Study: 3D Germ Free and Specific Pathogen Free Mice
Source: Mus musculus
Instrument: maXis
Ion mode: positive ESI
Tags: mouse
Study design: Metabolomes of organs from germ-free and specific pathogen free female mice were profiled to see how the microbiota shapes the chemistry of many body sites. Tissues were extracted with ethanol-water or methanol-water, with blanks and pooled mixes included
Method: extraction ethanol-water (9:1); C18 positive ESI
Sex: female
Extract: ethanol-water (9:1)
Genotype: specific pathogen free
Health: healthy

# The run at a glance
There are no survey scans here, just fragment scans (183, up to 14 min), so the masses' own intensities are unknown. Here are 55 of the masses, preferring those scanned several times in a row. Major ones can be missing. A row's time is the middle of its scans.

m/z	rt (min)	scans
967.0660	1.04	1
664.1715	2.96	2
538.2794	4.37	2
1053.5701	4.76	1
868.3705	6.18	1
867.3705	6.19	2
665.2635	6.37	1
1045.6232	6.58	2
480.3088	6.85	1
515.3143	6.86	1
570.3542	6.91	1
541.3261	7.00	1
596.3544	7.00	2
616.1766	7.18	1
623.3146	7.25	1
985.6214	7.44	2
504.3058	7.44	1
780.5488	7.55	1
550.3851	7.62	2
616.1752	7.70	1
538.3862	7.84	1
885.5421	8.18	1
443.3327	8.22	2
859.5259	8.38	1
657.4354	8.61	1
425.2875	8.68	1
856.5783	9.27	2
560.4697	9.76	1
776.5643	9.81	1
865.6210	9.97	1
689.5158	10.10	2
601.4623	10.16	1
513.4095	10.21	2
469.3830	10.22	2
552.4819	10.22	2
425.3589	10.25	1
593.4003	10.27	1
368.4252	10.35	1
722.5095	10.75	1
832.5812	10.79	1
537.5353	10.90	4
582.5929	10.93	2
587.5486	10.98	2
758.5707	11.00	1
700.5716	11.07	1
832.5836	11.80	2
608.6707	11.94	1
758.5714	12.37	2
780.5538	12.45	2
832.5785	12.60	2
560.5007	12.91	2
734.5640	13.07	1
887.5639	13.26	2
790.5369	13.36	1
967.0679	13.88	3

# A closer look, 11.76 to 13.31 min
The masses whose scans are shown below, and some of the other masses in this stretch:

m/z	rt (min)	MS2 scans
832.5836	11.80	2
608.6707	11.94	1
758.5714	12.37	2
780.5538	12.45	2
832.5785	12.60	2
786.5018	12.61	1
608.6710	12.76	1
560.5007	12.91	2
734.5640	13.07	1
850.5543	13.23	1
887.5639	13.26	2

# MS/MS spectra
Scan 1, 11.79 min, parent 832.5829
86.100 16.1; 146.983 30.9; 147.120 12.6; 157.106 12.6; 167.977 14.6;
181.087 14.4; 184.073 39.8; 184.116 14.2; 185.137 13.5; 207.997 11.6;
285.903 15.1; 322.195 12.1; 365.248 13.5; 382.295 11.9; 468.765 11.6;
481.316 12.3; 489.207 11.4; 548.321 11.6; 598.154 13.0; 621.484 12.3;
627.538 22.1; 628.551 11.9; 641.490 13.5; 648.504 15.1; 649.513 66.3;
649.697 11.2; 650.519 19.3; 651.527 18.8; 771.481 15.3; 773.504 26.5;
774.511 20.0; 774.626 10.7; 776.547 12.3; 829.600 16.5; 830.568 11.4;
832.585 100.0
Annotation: C46H84NNaO8P+; most likely C46H84NO8P as [M+Na]+. No structure assigned. Class: Glycerophospholipids.
Peak assignments: 832.585 C46H84NNaO8P+ (precursor) | 773.504 C43H75NaO8P+ | 365.248 C25H33O2+ | 181.087 C10H13O3+ | 146.983 C2H5NaO4P+

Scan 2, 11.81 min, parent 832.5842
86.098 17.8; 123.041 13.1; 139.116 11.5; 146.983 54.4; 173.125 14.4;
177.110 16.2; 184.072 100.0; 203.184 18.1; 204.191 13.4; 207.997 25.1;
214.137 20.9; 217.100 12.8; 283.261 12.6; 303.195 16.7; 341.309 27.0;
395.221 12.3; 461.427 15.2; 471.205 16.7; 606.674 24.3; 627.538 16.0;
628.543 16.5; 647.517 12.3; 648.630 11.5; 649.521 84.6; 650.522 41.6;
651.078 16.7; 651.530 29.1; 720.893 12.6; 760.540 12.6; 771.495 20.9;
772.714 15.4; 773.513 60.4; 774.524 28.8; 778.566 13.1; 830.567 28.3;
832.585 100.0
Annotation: Ion formula probably C46H84NNaO8P+.
Peak assignments: 832.585 C46H84NNaO8P+ (precursor) | 773.513 C43H75NaO8P+ | 649.521 C43H69O4+ | 341.309 C24H39N+• | 303.195 C19H27O3+ | 207.997 C3H8NNaO6P+ | 146.983 C4H4O4P+

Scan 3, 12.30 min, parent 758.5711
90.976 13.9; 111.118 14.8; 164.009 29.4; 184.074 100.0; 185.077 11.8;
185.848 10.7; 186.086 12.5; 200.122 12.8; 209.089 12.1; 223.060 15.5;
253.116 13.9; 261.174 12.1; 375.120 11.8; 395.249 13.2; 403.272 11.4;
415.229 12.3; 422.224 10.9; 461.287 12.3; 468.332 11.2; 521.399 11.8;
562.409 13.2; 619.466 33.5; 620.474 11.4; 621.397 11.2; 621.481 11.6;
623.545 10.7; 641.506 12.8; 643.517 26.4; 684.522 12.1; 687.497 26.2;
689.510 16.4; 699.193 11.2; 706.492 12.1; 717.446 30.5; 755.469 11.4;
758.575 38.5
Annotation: Ion formula probably C42H81NO8P+.

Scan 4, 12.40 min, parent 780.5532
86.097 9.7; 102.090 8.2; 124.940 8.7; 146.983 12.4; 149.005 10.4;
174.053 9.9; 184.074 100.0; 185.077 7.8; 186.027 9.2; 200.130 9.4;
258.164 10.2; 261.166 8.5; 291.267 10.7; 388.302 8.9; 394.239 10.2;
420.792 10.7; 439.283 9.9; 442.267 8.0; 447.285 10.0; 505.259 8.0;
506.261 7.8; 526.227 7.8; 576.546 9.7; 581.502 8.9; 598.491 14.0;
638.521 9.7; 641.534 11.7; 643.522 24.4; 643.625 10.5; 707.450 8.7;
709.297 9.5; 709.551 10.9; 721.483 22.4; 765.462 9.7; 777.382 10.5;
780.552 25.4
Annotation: Probably PC 36:5, C44H78NO8P, as [M+H]+.
Peak assignments: 780.552 C44H79NO8P+ (precursor) | 721.483 C41H70O8P+ | 709.551 C42H78O6P+ | 643.522 C41H72O3P+ | 447.285 C23H44O6P+ | 439.283 C21H44O7P+ | 394.239 C25H32NO3+ | 388.302 C28H38N+ | 291.267 C20H35O+ | 174.053 C3H13NO5P+ | 86.097 C5H12N+

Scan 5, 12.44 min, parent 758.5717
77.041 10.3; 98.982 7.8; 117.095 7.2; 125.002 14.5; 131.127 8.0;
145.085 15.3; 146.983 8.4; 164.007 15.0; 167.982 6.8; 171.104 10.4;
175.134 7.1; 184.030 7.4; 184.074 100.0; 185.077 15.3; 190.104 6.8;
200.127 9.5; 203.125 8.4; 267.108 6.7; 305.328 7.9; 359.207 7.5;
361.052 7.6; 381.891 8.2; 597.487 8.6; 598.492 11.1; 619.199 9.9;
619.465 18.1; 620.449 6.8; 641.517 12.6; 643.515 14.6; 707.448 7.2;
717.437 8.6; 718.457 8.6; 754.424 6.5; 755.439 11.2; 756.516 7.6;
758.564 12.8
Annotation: C42H81NO8P+; most likely C42H80NO8P as [M+H]+. No structure assigned. Class: Glycerophospholipids.
Peak assignments: 758.564 C42H81NO8P+ (precursor) | 641.517 C41H69O5+ | 598.492 C35H69NO4P+ | 171.104 C12H13N+• | 145.085 C7H13O3+

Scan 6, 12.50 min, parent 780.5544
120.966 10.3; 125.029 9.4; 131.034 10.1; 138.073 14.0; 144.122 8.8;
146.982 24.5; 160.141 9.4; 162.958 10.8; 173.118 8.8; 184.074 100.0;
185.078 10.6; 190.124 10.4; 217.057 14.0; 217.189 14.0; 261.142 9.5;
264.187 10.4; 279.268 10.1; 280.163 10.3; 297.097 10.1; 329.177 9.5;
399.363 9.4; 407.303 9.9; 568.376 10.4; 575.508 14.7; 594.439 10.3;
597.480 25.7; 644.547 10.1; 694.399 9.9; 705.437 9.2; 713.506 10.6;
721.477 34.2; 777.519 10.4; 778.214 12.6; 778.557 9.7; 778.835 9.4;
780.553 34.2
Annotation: Comes out with scan 5, and together they fit one molecule, C42H80NO8P, as [M+H]+ there and [M+Na]+ here. Going by this scan only: Probably PC 36:5, C44H78NO8P, as [M+H]+.
Peak assignments: 780.553 C44H79NO8P+ (precursor) | 721.477 C41H70O8P+ | 575.508 C40H65NO+• | 568.376 C31H55NO6P+ | 399.363 C28H47O+ | 279.268 C19H35O+ | 173.118 C9H17O3+ | 131.034 C5H7O4+

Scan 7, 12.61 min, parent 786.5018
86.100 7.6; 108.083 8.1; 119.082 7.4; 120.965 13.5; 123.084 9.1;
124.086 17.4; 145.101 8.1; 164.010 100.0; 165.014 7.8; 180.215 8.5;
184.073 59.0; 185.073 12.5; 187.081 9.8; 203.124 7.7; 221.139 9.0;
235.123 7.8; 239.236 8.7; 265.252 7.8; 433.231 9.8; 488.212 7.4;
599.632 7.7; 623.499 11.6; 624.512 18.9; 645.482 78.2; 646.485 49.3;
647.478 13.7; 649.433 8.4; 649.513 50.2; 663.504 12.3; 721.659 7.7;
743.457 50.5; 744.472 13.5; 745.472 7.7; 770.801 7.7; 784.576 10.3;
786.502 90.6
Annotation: The ion is C43H74NNaO8P+. Class: Glycerophospholipids.
Peak assignments: 786.502 C43H74NNaO8P+ (precursor) | 744.472 C41H70NaO8P+• | 649.513 C41H70NaO4+ | 649.433 C39H63NaO4P+ | 646.485 C42H64NO4+ | 433.231 C19H39NaO7P+ | 265.252 C18H33O+ | 239.236 C16H31O+ | 145.101 C11H13+

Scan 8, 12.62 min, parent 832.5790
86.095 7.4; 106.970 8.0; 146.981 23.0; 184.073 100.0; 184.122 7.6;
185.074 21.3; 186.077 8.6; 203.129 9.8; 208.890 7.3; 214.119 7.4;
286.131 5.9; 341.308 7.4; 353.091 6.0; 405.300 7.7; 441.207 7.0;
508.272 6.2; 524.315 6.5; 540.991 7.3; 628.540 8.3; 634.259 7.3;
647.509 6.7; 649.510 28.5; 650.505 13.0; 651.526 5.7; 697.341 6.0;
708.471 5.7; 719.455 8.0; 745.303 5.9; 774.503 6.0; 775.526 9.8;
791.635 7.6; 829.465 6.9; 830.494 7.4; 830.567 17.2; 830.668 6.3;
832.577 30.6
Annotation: A weak lead: PC 40:7, C48H82NO8P, [M+H]+.
Peak assignments: 832.577 C48H83NO8P+ (precursor) | 775.526 C45H76O8P+ | 774.503 C44H73NO8P+ | 628.540 C37H75NO4P+ | 524.315 C28H47NO6P+ | 441.207 C29H29O4+ | 405.300 C25H41O4+ | 214.119 C7H21NO4P+

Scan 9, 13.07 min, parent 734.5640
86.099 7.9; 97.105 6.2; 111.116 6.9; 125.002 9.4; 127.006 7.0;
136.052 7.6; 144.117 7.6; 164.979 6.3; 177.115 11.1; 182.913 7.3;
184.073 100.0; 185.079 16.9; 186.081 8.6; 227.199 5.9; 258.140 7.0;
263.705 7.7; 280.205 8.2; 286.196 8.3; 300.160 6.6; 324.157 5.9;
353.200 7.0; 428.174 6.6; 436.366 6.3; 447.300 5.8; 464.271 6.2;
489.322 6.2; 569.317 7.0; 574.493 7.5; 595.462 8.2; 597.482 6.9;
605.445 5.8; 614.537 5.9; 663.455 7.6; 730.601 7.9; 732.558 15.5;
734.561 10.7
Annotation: Formula: undetermined. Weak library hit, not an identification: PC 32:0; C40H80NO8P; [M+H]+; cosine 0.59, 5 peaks.

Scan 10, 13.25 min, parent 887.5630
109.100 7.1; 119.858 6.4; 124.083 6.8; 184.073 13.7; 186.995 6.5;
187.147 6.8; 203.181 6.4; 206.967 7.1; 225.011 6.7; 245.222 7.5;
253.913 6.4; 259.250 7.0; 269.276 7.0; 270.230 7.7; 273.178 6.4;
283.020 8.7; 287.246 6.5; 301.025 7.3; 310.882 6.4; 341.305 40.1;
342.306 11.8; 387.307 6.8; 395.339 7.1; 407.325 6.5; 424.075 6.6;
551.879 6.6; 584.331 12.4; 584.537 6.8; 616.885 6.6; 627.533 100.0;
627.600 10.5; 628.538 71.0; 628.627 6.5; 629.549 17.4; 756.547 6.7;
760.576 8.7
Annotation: C47H84O13P+; most likely C47H83O13P as [M+H]+. No structure assigned. Class: Glycerophospholipids.
Peak assignments: 629.549 C41H73O4+ | 627.533 C41H71O4+ | 387.307 C29H39+ | 341.305 C21H41O3+ | 301.025 C15H10O5P+ | 283.020 C8H12O9P+ | 187.147 C14H19+ | 109.100 C8H13+

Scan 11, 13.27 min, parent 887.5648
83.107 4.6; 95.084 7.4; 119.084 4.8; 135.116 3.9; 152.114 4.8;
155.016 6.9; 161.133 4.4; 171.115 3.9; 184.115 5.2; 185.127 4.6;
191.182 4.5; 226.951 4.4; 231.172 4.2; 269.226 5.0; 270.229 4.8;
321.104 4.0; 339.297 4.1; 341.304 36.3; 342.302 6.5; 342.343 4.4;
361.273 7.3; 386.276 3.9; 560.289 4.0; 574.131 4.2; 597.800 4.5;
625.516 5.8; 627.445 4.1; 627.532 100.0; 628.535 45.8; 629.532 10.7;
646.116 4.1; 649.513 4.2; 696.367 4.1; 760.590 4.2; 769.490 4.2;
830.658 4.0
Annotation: C47H84O13P+; most likely C47H83O13P as [M+H]+. No structure assigned. Class: Glycerophospholipids. A better scan would help confirm this.
Peak assignments: 649.513 C36H74O7P+ | 627.532 C41H71O4+ | 627.445 C35H63O9+ | 361.273 C23H37O3+ | 341.304 C21H41O3+ | 269.226 C20H29+ | 161.133 C12H17+

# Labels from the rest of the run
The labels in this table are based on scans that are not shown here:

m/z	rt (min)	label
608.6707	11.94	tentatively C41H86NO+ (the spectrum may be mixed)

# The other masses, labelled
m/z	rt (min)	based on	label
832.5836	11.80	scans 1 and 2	probably C46H84NO8P [M+Na]+
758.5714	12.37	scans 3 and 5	probably C42H80NO8P [M+H]+
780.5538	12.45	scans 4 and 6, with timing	likely PC 36:5, C44H78NO8P [M+H]+, though it may just be [M+Na]+ of the molecule that gives 758.5714 (C42H80NO8P)
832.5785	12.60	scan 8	tentatively PC 40:7, C48H82NO8P [M+H]+
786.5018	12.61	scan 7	C43H74NNaO8P+
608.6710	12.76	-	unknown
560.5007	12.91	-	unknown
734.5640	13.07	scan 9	unknown
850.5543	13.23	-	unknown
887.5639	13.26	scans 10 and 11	probably C47H83O13P [M+H]+